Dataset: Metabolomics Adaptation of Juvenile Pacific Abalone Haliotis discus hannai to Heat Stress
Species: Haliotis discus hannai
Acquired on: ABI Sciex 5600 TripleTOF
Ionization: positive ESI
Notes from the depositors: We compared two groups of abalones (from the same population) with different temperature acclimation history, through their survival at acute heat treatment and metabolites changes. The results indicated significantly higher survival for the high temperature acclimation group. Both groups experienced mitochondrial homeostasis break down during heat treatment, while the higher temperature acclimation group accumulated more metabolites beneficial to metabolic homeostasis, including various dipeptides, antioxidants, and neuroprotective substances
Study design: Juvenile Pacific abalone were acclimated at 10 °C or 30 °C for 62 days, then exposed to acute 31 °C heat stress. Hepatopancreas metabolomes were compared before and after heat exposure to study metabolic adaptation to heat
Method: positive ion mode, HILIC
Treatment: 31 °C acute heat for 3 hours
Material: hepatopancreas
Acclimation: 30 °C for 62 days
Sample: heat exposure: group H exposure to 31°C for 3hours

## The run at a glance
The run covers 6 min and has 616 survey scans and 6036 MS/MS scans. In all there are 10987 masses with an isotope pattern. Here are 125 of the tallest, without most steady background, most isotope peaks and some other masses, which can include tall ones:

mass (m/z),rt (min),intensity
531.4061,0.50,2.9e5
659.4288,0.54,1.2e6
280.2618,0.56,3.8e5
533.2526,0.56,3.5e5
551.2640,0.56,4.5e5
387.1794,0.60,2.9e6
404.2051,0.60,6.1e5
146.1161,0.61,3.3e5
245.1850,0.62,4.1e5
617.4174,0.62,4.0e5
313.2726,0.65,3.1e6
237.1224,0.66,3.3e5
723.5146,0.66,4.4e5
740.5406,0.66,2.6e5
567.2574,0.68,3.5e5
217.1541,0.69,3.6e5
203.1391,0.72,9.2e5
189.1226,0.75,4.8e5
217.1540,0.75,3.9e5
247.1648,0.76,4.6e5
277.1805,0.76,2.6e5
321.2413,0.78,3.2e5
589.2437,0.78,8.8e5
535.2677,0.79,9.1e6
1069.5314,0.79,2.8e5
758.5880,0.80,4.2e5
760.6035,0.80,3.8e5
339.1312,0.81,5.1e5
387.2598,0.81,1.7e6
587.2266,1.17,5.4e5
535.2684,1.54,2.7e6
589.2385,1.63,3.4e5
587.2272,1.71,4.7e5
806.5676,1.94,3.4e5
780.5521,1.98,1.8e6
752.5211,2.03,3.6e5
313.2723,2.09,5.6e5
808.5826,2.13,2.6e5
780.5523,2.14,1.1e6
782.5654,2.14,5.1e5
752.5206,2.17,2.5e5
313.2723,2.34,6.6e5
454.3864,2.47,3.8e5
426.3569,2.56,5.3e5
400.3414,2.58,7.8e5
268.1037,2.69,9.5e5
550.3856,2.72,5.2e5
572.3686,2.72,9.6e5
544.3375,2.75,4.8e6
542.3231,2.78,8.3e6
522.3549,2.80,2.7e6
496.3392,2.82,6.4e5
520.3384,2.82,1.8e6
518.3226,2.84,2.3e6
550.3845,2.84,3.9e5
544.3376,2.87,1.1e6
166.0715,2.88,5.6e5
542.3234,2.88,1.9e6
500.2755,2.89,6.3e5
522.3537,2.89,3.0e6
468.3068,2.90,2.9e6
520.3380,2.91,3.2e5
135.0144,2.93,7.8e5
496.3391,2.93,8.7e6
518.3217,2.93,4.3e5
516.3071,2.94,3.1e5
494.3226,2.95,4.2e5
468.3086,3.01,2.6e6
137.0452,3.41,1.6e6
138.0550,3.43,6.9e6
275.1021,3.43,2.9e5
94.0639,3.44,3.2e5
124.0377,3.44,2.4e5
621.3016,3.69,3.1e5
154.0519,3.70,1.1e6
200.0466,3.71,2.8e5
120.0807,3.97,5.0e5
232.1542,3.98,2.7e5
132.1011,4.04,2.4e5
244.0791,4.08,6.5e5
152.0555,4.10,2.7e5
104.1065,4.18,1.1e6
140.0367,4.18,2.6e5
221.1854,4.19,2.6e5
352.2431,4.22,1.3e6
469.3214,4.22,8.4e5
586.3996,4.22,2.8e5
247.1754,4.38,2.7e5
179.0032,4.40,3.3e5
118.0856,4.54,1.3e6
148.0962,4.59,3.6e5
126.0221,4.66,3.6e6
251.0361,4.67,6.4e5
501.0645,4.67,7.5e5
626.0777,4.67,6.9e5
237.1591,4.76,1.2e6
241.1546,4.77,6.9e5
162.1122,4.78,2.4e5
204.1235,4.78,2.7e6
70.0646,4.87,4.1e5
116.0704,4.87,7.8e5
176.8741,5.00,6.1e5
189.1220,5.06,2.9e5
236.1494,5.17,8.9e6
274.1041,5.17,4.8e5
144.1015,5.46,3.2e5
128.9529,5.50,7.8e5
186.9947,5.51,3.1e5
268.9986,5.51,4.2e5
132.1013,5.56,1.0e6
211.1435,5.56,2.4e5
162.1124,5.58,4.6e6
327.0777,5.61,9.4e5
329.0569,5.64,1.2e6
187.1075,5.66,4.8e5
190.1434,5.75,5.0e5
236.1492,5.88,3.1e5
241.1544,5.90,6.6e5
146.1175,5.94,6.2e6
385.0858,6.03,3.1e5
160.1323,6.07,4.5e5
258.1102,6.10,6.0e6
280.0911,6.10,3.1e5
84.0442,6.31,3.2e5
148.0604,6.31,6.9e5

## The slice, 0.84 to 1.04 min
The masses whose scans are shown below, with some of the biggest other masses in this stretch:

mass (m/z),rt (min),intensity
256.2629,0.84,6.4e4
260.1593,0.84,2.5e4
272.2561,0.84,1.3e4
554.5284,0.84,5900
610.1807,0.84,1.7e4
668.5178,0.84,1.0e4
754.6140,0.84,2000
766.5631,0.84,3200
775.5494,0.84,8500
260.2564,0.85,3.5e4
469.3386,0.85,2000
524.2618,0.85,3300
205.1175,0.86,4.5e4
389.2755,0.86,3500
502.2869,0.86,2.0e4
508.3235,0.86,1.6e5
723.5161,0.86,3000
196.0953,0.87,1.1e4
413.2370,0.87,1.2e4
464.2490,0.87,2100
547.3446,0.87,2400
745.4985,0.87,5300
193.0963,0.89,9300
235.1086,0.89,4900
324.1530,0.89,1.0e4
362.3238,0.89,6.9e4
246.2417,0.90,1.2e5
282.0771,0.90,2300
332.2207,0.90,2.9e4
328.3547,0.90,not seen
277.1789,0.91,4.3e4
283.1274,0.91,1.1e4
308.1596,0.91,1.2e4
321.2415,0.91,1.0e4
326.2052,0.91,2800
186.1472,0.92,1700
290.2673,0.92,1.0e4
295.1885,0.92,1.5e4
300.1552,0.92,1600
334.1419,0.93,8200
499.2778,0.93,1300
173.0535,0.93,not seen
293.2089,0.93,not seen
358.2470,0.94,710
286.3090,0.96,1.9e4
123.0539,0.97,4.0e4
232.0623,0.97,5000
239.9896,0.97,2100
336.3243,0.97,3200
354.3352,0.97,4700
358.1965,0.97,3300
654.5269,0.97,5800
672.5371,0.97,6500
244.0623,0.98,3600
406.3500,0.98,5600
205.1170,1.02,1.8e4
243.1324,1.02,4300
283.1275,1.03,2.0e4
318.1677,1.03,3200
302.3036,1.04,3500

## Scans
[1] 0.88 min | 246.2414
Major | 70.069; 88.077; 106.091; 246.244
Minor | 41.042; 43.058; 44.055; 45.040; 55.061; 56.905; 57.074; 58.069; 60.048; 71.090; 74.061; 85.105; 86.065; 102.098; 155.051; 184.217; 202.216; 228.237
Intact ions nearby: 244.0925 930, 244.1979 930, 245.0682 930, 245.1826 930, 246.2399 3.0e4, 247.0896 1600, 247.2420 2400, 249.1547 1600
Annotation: Best ion formula, uncertain: C14H32NO2+. This spectrum alone may not be enough to confirm it.

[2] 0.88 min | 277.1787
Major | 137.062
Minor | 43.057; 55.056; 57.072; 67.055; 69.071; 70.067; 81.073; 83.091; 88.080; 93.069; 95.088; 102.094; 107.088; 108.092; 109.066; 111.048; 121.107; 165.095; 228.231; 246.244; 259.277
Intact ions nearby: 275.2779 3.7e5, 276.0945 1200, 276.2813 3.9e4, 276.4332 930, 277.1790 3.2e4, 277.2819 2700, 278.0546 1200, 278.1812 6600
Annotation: Best ion formula, uncertain: C17H25O3+. Estimated probability 0.60.
Peak formulas, by exact mass: 109.066 = C7H9O+; 137.062 = C8H9O2+

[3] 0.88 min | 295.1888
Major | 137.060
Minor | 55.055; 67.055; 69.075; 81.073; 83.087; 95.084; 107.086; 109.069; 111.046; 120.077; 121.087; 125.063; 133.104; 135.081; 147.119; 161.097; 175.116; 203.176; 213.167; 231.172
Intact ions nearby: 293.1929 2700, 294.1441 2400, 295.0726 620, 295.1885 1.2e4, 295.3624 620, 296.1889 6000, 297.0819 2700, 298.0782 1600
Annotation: Best ion formula, uncertain: C17H27O4+. This spectrum alone may not be enough to confirm it. Estimated probability 0.59.
Peak formulas, by exact mass: 67.055 = C5H7+; 111.046 = C6H7O2+; 121.087 = C5H13O3+; 137.060 = C8H9O2+

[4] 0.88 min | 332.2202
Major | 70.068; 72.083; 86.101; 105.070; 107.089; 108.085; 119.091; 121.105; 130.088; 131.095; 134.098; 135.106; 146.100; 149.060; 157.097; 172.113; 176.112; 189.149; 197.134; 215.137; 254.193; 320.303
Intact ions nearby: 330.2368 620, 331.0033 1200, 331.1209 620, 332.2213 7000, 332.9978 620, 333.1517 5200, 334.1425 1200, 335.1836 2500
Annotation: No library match. Formula candidates: C20H30NO3+, score 0.55. If right, neutral C20H29NO3, [M+H]+. Assuming C20H30NO3+: assigned ions: 254.193 C18H24N+, 197.134 C15H17+, 189.149 C10H21O3+, 172.113 C12H14N+, 149.060 C9H9O2+, 134.098 C9H12N+, 130.088 C6H12NO2+, 105.070 C8H9+, 72.083 C4H10N+.

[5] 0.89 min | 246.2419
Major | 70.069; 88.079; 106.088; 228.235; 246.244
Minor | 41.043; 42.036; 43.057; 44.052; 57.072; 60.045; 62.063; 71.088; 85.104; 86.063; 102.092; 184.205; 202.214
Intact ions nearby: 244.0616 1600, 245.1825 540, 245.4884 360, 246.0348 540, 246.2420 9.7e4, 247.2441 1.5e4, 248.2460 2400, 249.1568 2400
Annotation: Best ion formula, uncertain: C14H32NO2+. This spectrum alone may not be enough to confirm it.

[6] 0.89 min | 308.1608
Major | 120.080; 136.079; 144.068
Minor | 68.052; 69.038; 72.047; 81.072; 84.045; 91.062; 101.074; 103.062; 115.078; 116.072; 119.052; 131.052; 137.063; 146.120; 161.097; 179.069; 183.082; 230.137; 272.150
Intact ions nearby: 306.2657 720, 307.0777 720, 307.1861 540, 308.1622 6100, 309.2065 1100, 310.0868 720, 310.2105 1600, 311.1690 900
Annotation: Ion C15H22N3O4+, likely [M+H]+ of C15H21N3O4; structure open. Estimated probability 0.81. Class: Carboxylic acids and derivatives. This scan alone may not settle the call.
Peak formulas, by exact mass: 84.045 = C4H6NO+; 120.080 = C8H10N+; 131.052 = C9H7O+; 161.097 = C11H13O+
Ranked candidates for C15H21N3O4 [M+H]+: 11% COC(=O)C(CCC(N)=O)NC(=O)C(N)Cc1ccccc1 (in silico); 89% something else

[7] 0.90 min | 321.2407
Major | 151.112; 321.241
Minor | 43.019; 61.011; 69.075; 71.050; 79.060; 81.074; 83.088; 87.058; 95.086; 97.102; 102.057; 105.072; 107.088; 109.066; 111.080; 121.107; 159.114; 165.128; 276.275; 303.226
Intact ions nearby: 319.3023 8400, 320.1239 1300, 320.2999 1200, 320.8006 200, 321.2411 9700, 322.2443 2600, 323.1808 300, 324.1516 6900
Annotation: Ion formula C20H33O3+; adduct and structure open. Estimated probability 0.99.
Peak formulas, by exact mass: 43.019 = C2H3O+; 71.050 = C4H7O+; 95.086 = C7H11+; 97.102 = C7H13+; 105.072 = C8H9+; 107.088 = C8H11+; 109.066 = C7H9O+; 151.112 = C10H15O+; 165.128 = C11H17O+; 321.241 = C20H33O3+ (precursor)

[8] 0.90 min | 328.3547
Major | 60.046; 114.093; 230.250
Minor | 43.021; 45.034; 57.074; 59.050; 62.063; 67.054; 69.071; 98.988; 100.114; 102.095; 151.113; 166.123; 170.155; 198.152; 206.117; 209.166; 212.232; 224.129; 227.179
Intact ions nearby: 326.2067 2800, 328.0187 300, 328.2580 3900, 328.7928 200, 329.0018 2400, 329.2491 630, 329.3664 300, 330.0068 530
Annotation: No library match. No formula scored well. Low-mass fragments fit 100.114 C6H14N+, 69.071 C5H9+, 59.050 C3H7O+.

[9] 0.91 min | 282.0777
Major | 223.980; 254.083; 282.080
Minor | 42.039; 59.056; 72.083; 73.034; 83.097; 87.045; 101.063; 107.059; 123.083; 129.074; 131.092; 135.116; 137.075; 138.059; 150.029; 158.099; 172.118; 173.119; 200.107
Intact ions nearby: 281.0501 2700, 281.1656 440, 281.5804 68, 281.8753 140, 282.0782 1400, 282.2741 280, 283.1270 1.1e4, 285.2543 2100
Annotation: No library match. No formula scored well. Low-mass fragments fit 87.045 C4H7O2+, 72.083 C4H10N+.

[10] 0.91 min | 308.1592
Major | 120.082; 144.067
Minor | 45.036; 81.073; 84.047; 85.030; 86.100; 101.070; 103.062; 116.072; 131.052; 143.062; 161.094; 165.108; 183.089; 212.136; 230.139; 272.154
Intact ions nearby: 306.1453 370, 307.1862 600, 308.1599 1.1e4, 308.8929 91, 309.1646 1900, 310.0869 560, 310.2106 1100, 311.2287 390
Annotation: Ion C15H22N3O4+, likely [M+H]+ of C15H21N3O4; structure open. Estimated probability 0.83. Class: Carboxylic acids and derivatives.
Peak formulas, by exact mass: 116.072 = C5H10NO2+; 120.082 = C8H10N+; 131.052 = C9H7O+; 144.067 = C6H10NO3+; 161.094 = C6H13N2O3+; 230.139 = C11H20NO4+ loss of C4H2N2
Ranked candidates for C15H21N3O4 [M+H]+: 15% COC(=O)C(CCC(N)=O)NC(=O)C(N)Cc1ccccc1 (in silico); 85% something else

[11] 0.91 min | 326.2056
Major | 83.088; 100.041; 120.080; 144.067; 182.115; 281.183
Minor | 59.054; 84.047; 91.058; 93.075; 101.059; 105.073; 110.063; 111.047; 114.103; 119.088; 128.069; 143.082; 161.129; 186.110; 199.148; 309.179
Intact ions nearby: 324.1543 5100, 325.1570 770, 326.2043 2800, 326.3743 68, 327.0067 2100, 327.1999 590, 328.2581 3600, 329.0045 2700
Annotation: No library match. No formula scored well. Low-mass fragments fit 144.067 C6H10NO3+, 100.041 C4H6NO2+.

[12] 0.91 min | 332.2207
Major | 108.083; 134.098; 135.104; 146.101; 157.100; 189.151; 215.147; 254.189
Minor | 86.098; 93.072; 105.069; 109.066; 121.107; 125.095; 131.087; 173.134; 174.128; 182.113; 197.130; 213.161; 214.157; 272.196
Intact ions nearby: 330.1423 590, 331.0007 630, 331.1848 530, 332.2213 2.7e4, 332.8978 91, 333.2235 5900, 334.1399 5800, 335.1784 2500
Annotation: Best ion formula, uncertain: C20H30NO3+. Estimated probability 0.57.
Peak formulas, by exact mass: 86.098 = C5H12N+; 93.072 = C7H9+; 108.083 = C7H10N+; 109.066 = C7H9O+; 131.087 = C10H11+; 134.098 = C9H12N+; 173.134 = C13H17+; 174.128 = C12H16N+; 189.151 = C10H21O3+

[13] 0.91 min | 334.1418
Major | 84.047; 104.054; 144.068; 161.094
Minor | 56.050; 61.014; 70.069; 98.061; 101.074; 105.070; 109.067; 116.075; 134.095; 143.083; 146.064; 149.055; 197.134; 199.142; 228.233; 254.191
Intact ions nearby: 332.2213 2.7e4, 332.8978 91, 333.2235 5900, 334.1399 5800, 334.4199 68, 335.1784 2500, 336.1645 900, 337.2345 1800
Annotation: Ion C13H24N3O5S+, likely [M+H]+ of C13H23N3O5S; structure open. Estimated probability 0.97. Class: Carboxylic acids and derivatives.
Peak formulas, by exact mass: 56.050 = C3H6N+; 98.061 = C5H8NO+; 104.054 = C4H10NS+; 146.064 = C6H12NOS+; 161.094 = C6H13N2O3+
Ranked candidates for C13H23N3O5S [M+H]+: 22% COC(=O)C(CCC(N)=O)NC(=O)C(CCSC)NC(C)=O (in silico); 78% something else

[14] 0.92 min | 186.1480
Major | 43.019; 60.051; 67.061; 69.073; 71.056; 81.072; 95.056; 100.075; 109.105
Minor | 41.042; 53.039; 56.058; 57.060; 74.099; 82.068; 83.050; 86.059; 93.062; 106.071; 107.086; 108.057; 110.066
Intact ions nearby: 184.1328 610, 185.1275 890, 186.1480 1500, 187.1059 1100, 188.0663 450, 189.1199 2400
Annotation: Best ion formula, uncertain: C10H20NO2+. Some main peaks are unassigned, so the spectrum may be mixed.

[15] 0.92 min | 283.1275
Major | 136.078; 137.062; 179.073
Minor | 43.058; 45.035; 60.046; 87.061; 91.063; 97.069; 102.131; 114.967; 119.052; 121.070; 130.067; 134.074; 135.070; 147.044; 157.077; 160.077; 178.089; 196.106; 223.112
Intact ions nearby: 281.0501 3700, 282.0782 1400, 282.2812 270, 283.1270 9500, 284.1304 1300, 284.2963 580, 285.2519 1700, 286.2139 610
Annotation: Ion C13H19N2O5+, likely [M+H]+ of C13H18N2O5; structure open. Estimated probability 0.75. Class: Carboxylic acids and derivatives.
Peak formulas, by exact mass: 130.067 = C9H8N+; 136.078 = C8H10NO+; 137.062 = C8H9O2+; 147.044 = C9H7O2+; 157.077 = C10H9N2+; 160.077 = C10H10NO+; 178.089 = C10H12NO2+; 179.073 = C10H11O3+

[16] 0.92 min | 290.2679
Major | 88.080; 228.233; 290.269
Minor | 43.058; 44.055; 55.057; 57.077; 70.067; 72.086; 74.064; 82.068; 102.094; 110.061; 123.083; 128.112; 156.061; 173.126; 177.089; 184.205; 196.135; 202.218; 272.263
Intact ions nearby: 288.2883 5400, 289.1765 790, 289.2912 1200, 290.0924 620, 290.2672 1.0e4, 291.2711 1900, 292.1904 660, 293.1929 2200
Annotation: Best ion formula, uncertain: C16H36NO3+. This ion alone may not settle the call. Estimated probability 0.85.
Peak formulas, by exact mass: 70.067 = C4H8N+; 202.218 = C12H28NO+ loss of C4H8O2; 228.233 = C14H30NO+ loss of C2H6O2; 290.269 = C16H36NO3+ (precursor)

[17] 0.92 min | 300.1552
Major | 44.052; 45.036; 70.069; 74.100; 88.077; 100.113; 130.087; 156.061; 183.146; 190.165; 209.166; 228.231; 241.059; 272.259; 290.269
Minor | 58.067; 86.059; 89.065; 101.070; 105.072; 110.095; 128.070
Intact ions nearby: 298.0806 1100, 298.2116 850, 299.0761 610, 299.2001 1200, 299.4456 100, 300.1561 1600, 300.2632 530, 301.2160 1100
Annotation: Ion formula C13H22N3O5+; adduct and structure open. This ion alone may not settle the call. Some main peaks are unassigned, so the spectrum may be mixed.

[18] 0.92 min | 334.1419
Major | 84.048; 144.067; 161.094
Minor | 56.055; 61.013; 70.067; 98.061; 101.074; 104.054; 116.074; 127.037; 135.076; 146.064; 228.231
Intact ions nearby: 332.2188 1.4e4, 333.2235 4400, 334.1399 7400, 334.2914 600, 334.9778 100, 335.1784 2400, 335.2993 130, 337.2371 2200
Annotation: Ion C13H24N3O5S+, likely [M+H]+ of C13H23N3O5S; structure open. Estimated probability 0.97.
Peak formulas, by exact mass: 98.061 = C5H8NO+; 104.054 = C4H10NS+; 144.067 = C6H10NO3+; 146.064 = C6H12NOS+; 161.094 = C6H13N2O3+
Ranked candidates for C13H23N3O5S [M+H]+: 22% COC(=O)C(CCC(N)=O)NC(=O)C(CCSC)NC(C)=O (in silico); 78% something else

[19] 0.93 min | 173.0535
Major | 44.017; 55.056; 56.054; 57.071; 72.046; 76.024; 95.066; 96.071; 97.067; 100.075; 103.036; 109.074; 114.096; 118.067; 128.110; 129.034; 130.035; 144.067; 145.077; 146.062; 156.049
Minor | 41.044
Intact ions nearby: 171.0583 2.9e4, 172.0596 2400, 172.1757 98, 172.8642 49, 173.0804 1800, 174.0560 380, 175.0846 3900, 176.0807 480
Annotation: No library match. No formula scored well. Low-mass fragments fit 97.067 C6H9O+, 72.046 C3H6NO+.

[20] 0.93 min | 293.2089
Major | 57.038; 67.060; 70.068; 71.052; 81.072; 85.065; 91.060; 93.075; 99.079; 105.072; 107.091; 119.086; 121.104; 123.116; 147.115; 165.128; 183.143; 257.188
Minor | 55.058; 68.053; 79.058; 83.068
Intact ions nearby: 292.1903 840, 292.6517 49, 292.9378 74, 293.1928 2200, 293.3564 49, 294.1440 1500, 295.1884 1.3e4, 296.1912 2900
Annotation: Ion formula C18H29O3+; adduct and structure open. This scan alone may not settle the call. Some main peaks are unassigned, so the spectrum may be mixed.

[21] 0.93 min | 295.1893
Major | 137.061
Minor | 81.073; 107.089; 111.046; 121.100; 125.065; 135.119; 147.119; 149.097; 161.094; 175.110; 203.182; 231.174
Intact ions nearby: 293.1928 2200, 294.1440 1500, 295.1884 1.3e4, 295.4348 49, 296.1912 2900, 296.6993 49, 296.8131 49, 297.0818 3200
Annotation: Best ion formula, uncertain: C17H27O4+. This spectrum alone may not be enough to confirm it. Estimated probability 0.79.
Peak formulas, by exact mass: 111.046 = C6H7O2+; 137.061 = C8H9O2+; 147.119 = C11H15+

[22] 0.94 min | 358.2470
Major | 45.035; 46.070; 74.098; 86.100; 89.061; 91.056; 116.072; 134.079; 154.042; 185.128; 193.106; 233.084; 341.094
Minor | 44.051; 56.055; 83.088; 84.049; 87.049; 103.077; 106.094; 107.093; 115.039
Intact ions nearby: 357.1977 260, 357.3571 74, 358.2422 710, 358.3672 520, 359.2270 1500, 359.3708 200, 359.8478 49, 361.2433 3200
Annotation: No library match. No formula scored well. Low-mass fragments fit 116.072 C5H10NO2+, 103.077 C5H11O2+, 89.061 C4H9O2+, 74.098 C4H12N+, 45.035 C2H5O+, 44.051 C2H6N+.

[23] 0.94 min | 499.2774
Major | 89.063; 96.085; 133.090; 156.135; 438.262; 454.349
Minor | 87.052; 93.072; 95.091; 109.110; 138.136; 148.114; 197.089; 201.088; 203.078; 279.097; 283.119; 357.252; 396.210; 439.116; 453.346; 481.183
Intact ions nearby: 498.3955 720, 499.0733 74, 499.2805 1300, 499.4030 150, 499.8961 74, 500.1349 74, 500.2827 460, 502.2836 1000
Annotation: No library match. No formula scored well. Low-mass fragments fit 148.114 C10H14N+, 93.072 C7H9+.

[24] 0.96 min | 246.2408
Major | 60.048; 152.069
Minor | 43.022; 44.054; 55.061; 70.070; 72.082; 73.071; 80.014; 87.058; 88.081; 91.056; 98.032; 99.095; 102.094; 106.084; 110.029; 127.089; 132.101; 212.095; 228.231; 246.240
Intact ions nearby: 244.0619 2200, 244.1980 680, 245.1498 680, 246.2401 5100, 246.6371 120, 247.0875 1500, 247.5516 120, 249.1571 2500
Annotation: Best ion formula, uncertain: C14H32NO2+. This scan alone may not settle the call. Some main peaks are unassigned, so the spectrum may be mixed.

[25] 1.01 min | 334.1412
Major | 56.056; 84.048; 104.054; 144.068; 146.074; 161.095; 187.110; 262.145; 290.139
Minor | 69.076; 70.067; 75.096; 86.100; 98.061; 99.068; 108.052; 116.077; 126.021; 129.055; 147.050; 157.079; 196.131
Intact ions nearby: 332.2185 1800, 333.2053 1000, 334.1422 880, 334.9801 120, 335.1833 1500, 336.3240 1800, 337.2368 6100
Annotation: Ion C13H24N3O5S+, likely [M+H]+ of C13H23N3O5S; structure open. This scan alone may not settle the call. Estimated probability 0.93.
Peak formulas, by exact mass: 70.067 = C4H8N+; 98.061 = C5H8NO+; 104.054 = C4H10NS+; 126.021 = C5H4NO3+; 129.055 = C6H9O3+; 187.110 = C8H15N2O3+; 196.131 = C6H18N3O4+
Ranked candidates for C13H23N3O5S [M+H]+: 20% COC(=O)C(CCC(N)=O)NC(=O)C(CCSC)NC(C)=O (in silico); 80% something else

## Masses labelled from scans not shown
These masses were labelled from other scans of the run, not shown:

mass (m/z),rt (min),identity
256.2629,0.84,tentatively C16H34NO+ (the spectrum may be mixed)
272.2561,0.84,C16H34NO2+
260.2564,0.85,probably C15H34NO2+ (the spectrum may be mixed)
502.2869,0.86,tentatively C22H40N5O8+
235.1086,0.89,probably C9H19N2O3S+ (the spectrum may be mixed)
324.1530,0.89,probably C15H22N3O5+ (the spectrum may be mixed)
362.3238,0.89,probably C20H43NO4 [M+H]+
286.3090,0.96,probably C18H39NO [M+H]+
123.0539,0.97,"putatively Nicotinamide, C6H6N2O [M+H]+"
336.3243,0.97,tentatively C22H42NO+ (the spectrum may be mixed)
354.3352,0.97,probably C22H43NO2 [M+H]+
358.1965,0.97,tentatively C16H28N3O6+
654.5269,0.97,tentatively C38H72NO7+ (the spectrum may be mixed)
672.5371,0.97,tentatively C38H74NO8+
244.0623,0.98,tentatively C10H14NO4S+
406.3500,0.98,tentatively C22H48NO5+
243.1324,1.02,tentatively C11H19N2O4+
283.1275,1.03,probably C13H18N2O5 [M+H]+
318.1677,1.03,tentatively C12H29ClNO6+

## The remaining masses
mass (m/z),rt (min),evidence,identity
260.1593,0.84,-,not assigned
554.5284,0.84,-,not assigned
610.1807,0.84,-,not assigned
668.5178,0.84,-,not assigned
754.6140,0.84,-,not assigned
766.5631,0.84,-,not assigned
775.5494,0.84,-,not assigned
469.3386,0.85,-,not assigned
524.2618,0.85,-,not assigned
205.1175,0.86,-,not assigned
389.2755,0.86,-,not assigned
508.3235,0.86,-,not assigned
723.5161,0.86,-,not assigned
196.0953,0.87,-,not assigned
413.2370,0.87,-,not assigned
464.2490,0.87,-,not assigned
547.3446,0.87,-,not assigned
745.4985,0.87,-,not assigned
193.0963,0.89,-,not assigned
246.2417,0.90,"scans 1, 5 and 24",tentatively C14H32NO2+
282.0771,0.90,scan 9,not assigned
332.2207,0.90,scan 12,tentatively C20H30NO3+
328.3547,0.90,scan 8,not assigned
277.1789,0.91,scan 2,tentatively C17H25O3+
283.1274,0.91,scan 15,probably C13H18N2O5 [M+H]+
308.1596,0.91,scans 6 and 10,probably C15H21N3O4 [M+H]+
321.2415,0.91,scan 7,C20H33O3+
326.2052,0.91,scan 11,not assigned
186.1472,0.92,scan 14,tentatively C10H20NO2+ (the spectrum may be mixed)
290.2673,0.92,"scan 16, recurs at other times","tentatively C16H36NO3+ (perhaps background, or a peak's tail)"
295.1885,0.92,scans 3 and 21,tentatively C17H27O4+
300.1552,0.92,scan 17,probably C13H22N3O5+ (the spectrum may be mixed)
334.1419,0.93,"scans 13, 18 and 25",probably C13H23N3O5S [M+H]+
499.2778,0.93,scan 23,not assigned
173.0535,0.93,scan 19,not assigned
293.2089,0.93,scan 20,"probably C18H29O3+ (the spectrum may be mixed) (not in the survey scan, so doubtful)"
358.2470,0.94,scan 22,not assigned
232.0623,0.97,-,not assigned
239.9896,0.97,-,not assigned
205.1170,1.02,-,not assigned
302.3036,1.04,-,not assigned